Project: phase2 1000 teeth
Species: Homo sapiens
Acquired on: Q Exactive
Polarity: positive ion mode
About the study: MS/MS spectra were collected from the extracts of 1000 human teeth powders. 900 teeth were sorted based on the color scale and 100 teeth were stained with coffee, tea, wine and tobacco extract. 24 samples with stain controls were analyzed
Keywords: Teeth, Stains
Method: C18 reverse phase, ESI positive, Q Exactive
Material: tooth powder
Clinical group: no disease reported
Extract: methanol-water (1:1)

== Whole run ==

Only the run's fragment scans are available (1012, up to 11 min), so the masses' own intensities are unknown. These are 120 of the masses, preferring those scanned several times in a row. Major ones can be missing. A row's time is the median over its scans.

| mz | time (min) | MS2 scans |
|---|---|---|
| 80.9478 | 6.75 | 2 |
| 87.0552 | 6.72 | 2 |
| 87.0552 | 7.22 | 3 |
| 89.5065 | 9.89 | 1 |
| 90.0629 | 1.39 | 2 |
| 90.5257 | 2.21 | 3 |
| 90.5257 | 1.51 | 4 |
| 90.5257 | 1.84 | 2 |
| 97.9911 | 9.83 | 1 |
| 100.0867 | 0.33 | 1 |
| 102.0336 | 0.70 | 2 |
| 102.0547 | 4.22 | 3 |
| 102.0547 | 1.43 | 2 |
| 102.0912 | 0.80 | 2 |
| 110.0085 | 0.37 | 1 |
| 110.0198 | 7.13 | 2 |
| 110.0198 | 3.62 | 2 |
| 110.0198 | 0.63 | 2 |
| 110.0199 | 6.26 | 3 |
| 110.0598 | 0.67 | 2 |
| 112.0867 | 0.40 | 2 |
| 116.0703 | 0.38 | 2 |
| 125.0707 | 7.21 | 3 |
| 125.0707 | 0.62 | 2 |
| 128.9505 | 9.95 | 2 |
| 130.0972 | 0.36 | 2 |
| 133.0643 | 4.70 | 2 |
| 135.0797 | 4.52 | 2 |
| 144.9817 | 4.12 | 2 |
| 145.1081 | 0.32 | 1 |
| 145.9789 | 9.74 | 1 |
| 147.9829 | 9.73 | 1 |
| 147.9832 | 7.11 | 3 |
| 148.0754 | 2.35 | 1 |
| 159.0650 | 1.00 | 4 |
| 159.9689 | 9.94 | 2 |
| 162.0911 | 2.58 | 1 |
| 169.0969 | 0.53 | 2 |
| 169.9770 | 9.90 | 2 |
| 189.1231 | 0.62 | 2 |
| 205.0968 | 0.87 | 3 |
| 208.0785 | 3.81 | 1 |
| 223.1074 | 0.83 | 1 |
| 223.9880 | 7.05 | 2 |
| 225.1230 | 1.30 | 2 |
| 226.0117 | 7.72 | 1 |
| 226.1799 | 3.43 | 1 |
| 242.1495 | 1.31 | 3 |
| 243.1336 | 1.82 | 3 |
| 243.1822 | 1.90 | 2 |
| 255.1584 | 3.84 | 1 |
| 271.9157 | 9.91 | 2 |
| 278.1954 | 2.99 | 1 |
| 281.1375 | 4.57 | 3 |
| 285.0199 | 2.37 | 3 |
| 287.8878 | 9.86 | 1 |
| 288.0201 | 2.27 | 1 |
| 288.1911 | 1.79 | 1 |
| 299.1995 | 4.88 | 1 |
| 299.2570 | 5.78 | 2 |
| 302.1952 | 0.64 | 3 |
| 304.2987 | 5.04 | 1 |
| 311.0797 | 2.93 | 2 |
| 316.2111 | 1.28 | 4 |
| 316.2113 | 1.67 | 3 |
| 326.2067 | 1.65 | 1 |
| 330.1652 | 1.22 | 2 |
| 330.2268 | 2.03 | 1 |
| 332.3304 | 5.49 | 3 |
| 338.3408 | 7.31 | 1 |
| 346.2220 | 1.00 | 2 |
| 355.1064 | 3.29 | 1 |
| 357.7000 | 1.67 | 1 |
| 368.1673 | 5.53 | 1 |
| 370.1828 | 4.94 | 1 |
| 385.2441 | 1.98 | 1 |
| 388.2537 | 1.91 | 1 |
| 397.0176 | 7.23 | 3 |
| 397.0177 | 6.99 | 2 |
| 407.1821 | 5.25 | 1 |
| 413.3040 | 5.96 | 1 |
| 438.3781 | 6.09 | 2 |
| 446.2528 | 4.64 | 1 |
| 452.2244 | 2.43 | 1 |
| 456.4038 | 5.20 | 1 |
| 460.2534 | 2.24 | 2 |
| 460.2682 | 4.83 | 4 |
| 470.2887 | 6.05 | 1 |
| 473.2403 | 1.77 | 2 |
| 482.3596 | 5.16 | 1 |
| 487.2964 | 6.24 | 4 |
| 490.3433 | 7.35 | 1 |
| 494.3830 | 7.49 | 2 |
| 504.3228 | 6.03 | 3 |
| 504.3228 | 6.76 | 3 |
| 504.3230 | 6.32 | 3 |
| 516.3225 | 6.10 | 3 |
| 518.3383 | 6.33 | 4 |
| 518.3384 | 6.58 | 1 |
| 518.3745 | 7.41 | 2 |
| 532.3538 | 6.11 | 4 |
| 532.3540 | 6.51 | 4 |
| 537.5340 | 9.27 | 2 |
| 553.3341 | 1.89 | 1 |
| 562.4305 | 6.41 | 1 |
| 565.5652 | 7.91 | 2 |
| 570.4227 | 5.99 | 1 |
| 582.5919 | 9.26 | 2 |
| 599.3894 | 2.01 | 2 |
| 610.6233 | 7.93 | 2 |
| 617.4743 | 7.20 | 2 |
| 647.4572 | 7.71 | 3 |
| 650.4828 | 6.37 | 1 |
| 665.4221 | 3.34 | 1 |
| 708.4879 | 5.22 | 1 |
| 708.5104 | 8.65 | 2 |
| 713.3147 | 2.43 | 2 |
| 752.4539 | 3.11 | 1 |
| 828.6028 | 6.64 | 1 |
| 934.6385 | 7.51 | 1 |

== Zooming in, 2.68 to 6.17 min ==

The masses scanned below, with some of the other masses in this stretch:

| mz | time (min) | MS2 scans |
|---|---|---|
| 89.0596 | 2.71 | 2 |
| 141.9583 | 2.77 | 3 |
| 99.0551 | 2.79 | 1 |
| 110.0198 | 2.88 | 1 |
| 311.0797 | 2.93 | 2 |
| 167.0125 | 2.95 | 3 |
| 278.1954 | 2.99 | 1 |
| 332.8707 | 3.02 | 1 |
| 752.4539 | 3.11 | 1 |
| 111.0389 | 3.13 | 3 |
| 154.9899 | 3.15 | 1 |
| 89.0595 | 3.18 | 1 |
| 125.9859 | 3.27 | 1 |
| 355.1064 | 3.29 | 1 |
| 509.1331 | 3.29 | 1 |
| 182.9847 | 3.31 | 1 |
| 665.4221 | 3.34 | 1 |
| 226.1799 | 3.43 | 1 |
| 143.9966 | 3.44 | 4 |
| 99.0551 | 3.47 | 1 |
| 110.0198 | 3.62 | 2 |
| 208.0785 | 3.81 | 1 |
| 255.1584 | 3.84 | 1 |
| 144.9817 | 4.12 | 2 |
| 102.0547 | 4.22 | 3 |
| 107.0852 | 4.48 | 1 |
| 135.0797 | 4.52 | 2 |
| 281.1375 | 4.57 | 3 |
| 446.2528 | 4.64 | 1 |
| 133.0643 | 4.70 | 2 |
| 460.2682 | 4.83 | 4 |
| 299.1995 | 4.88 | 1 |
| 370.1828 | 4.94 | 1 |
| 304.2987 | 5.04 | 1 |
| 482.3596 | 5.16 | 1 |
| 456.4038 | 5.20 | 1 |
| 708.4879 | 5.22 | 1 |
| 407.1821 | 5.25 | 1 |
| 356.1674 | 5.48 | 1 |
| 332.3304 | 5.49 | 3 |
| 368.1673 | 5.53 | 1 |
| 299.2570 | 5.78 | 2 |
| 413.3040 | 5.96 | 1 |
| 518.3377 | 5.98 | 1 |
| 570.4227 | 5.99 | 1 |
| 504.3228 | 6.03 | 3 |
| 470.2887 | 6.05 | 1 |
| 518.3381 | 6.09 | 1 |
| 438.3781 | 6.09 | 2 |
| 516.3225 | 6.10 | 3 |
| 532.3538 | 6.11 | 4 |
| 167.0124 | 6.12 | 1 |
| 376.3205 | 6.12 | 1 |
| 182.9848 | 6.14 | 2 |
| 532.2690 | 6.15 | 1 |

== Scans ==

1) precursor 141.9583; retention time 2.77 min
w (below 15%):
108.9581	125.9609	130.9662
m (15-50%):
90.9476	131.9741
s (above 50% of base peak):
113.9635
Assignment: Likely inorganic or metal-containing ion. Estimated probability 0.80.

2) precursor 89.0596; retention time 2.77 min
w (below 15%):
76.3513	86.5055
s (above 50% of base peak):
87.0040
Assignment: Ion formula probably C4H9O2+. Possibly formed in the source.

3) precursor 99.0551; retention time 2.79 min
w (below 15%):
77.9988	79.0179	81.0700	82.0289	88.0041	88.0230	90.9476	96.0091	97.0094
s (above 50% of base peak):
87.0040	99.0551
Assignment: The ion is C4H7N2O+. This scan alone may not settle the call.

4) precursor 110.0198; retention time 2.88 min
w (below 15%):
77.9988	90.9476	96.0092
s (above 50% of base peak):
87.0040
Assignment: Likely inorganic or metal-containing ion. Estimated probability 0.92.

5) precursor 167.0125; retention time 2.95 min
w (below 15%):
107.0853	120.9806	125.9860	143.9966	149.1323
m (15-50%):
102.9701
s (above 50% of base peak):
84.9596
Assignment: Likely inorganic or metal-containing ion. Estimated probability 0.80.

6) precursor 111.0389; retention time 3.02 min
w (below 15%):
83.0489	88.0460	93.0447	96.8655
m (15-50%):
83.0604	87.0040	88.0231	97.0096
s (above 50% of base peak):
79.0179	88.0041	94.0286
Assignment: Not annotated.

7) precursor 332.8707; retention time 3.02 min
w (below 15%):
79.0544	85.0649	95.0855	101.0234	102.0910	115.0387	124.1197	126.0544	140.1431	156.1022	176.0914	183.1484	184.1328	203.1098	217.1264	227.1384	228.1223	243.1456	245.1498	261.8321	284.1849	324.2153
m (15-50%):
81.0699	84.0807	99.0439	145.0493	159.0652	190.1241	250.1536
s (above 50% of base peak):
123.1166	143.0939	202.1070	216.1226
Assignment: Low-mass fragments fit 123.1166 C9H15+, 115.0387 C5H7O3+, 102.0910 C5H12NO+, 99.0439 C5H7O2+, 95.0855 C7H11+, 84.0807 C5H10N+, 81.0699 C6H9+. Possible markers: 84.0807 (lysine or pipecolate immonium).

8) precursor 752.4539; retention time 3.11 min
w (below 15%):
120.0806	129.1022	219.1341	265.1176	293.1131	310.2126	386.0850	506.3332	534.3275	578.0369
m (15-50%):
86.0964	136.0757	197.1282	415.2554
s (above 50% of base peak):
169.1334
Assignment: Low-mass fragments fit 169.1334 C9H17N2O+, 136.0757 C8H10NO+, 129.1022 C6H13N2O+, 86.0964 C5H12N+. Possible markers: 136.0757 (tyrosine immonium), 86.0964 (leucine or isoleucine immonium).

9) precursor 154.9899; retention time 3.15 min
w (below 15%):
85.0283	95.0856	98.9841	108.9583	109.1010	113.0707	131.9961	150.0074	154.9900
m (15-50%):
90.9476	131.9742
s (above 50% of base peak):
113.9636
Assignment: Likely inorganic or metal-containing ion. Estimated probability 0.80.

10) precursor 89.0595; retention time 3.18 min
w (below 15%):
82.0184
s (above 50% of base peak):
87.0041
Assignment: Ion formula probably C4H9O2+. This scan alone may not settle the call.

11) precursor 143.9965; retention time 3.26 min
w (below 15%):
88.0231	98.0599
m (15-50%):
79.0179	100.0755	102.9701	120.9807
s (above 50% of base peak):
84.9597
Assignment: Likely calcium adduct ion: CaC3H6NO3+. Estimated probability 0.58.

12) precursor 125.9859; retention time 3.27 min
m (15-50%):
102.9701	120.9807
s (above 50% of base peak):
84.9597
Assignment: Likely calcium adduct ion: CaC3H4NO2+. Estimated probability 0.65.

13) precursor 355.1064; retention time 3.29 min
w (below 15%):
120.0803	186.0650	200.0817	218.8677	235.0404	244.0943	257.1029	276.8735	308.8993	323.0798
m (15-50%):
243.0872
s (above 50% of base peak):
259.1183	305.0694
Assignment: Likely formula C14H18N4O5S ([M+H]+, ion C14H19N4O5S+). This scan alone may not settle the call. Estimated probability 0.89.
Peaks:
  120.0803: C8H10N+
  186.0650: C10H8N3O+
  200.0817: C11H10N3O+
  243.0872: C12H11N4O2+
  244.0943: C12H12N4O2+•
  257.1029: C13H13N4O2+
  259.1183: C13H15N4O2+ loss of CH4O3S
  305.0694: C13H13N4O3S+
  323.0798: C13H15N4O4S+ loss of CH4O

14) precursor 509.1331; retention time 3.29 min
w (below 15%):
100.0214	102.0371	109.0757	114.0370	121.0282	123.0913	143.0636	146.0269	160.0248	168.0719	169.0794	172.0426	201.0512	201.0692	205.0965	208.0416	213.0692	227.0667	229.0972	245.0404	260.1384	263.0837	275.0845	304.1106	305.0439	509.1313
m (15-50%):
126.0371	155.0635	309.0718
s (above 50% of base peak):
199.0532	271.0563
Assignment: Likely formula C22H28N4O4S3 ([M+H]+, ion C22H29N4O4S3+). Estimated probability 0.78.
Peaks:
  100.0214: C4H6NS+
  102.0371: C4H8NS+
  109.0757: C6H9N2+
  114.0370: C5H8NS+
  121.0282: C7H5O2+
  123.0913: C7H11N2+
  126.0371: C6H8NS+
  143.0636: C6H11N2S+
  146.0269: C5H8NO2S+
  155.0635: C7H11N2S+
  160.0248: C6H10NS2+
  169.0794: C8H13N2S+
  172.0426: C7H10NO2S+
  201.0512: C8H13N2S2+
  205.0965: C11H13N2O2+
  208.0416: C10H10NO2S+
  227.0667: C10H15N2S2+
  229.0972: C13H13N2O2+
  245.0404: C9H13N2O2S2+
  260.1384: C14H18N3O2+
  263.0837: C13H15N2O2S+
  304.1106: C15H18N3O2S+
  309.0718: C14H17N2O2S2+
  509.1313: C22H29N4O4S3+ precursor

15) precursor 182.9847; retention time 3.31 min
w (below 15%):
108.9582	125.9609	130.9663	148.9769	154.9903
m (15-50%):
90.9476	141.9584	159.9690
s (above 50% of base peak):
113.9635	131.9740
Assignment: Likely inorganic or metal-containing ion. Estimated probability 0.80.

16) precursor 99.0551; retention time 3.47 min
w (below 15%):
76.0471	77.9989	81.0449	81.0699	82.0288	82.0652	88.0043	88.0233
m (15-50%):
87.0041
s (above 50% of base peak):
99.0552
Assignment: Likely formula C4H6N2O ([M+H]+, ion C4H7N2O+).

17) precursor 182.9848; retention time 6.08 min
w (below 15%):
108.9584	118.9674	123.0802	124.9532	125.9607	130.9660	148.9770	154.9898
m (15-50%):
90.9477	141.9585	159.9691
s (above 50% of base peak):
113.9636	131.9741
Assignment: Likely inorganic or metal-containing ion. Estimated probability 0.80.

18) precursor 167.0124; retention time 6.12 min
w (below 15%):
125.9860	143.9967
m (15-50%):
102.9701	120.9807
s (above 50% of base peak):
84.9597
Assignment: Likely inorganic or metal-containing ion. Estimated probability 0.80.

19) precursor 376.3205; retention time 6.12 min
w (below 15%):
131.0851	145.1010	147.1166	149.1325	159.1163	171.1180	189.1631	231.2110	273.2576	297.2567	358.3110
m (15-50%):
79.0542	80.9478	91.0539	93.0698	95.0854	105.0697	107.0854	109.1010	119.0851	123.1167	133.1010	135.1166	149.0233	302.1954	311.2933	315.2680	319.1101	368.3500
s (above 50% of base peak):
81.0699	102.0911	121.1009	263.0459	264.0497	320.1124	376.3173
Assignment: Low-mass fragments fit 159.1163 C12H15+, 149.1325 C11H17+, 147.1166 C11H15+, 145.1010 C11H13+, 135.1166 C10H15+, 133.1010 C10H13+, 131.0851 C10H11+, 123.1167 C9H15+, 121.1009 C9H13+, 119.0851 C9H11+, 109.1010 C8H13+, 107.0854 C8H11+, 105.0697 C8H9+, 102.0911 C5H12NO+, 95.0854 C7H11+, 93.0698 C7H9+, 91.0539 C7H7+, 81.0699 C6H9+, 79.0542 C6H7+. Possible markers: 91.0539 (benzyl or tropylium).

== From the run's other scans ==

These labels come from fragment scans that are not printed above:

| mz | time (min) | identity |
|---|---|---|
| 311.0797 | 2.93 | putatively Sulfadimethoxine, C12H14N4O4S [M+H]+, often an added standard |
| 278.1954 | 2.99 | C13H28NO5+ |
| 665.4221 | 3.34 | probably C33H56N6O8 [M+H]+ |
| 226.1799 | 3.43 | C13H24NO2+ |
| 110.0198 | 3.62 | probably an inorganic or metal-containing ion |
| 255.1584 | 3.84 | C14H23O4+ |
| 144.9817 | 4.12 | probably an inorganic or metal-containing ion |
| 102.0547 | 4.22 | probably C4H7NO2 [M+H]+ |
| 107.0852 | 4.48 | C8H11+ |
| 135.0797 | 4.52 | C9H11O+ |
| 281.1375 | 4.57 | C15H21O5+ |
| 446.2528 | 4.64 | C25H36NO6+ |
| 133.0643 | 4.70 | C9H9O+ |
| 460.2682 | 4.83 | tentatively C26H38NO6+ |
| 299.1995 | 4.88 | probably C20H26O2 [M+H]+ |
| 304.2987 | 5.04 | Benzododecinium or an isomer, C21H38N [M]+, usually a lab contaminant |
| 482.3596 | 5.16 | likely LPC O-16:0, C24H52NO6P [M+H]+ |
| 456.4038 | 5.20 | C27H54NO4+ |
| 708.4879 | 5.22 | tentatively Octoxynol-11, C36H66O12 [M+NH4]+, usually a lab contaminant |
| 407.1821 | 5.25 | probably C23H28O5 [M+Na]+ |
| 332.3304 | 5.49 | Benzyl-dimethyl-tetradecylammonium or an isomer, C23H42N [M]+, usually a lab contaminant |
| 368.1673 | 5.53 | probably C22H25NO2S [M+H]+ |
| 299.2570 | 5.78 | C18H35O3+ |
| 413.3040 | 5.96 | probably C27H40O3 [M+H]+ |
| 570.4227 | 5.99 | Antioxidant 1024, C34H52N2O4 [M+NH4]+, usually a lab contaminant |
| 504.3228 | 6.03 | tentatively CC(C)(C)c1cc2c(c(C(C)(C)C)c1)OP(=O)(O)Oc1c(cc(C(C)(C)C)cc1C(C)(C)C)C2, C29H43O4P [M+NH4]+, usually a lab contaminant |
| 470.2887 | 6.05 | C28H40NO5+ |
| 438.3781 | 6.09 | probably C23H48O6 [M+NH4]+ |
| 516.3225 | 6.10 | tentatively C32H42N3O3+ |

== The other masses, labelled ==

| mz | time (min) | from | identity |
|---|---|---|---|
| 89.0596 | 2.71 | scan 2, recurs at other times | tentatively C4H9O2+ (perhaps background, or a peak's tail) |
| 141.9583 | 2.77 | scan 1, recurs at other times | probably an inorganic or metal-containing ion (perhaps background, or a peak's tail) |
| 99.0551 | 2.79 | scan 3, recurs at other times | probably C4H7N2O+ (perhaps background, or a peak's tail) |
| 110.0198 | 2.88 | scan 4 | probably an inorganic or metal-containing ion |
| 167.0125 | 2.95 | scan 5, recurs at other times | probably an inorganic or metal-containing ion (perhaps background, or a peak's tail) |
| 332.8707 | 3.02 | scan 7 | unknown |
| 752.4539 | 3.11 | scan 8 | unknown |
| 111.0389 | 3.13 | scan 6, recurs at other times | unknown (perhaps background, or a peak's tail) |
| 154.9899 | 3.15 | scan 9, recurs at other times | probably an inorganic or metal-containing ion (perhaps background, or a peak's tail) |
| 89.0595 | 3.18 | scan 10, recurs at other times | tentatively C4H9O2+ (perhaps background, or a peak's tail) |
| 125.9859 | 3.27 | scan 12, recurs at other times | probably a calcium adduct ion (perhaps background, or a peak's tail) |
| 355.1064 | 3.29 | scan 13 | probably C14H18N4O5S [M+H]+ |
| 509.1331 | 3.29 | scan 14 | probably C22H28N4O4S3 [M+H]+ |
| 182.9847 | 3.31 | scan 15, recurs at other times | probably an inorganic or metal-containing ion (perhaps background, or a peak's tail) |
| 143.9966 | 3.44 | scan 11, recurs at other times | probably a calcium adduct ion (perhaps background, or a peak's tail) |
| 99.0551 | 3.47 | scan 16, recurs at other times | probably C4H6N2O [M+H]+ (perhaps background, or a peak's tail) |
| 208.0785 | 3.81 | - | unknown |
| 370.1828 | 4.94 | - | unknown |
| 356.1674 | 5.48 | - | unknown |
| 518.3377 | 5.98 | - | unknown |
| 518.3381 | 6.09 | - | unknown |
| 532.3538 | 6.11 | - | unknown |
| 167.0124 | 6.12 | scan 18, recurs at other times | probably an inorganic or metal-containing ion (perhaps background, or a peak's tail) |
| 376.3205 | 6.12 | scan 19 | unknown |
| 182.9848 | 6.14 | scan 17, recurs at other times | probably an inorganic or metal-containing ion (perhaps background, or a peak's tail) |
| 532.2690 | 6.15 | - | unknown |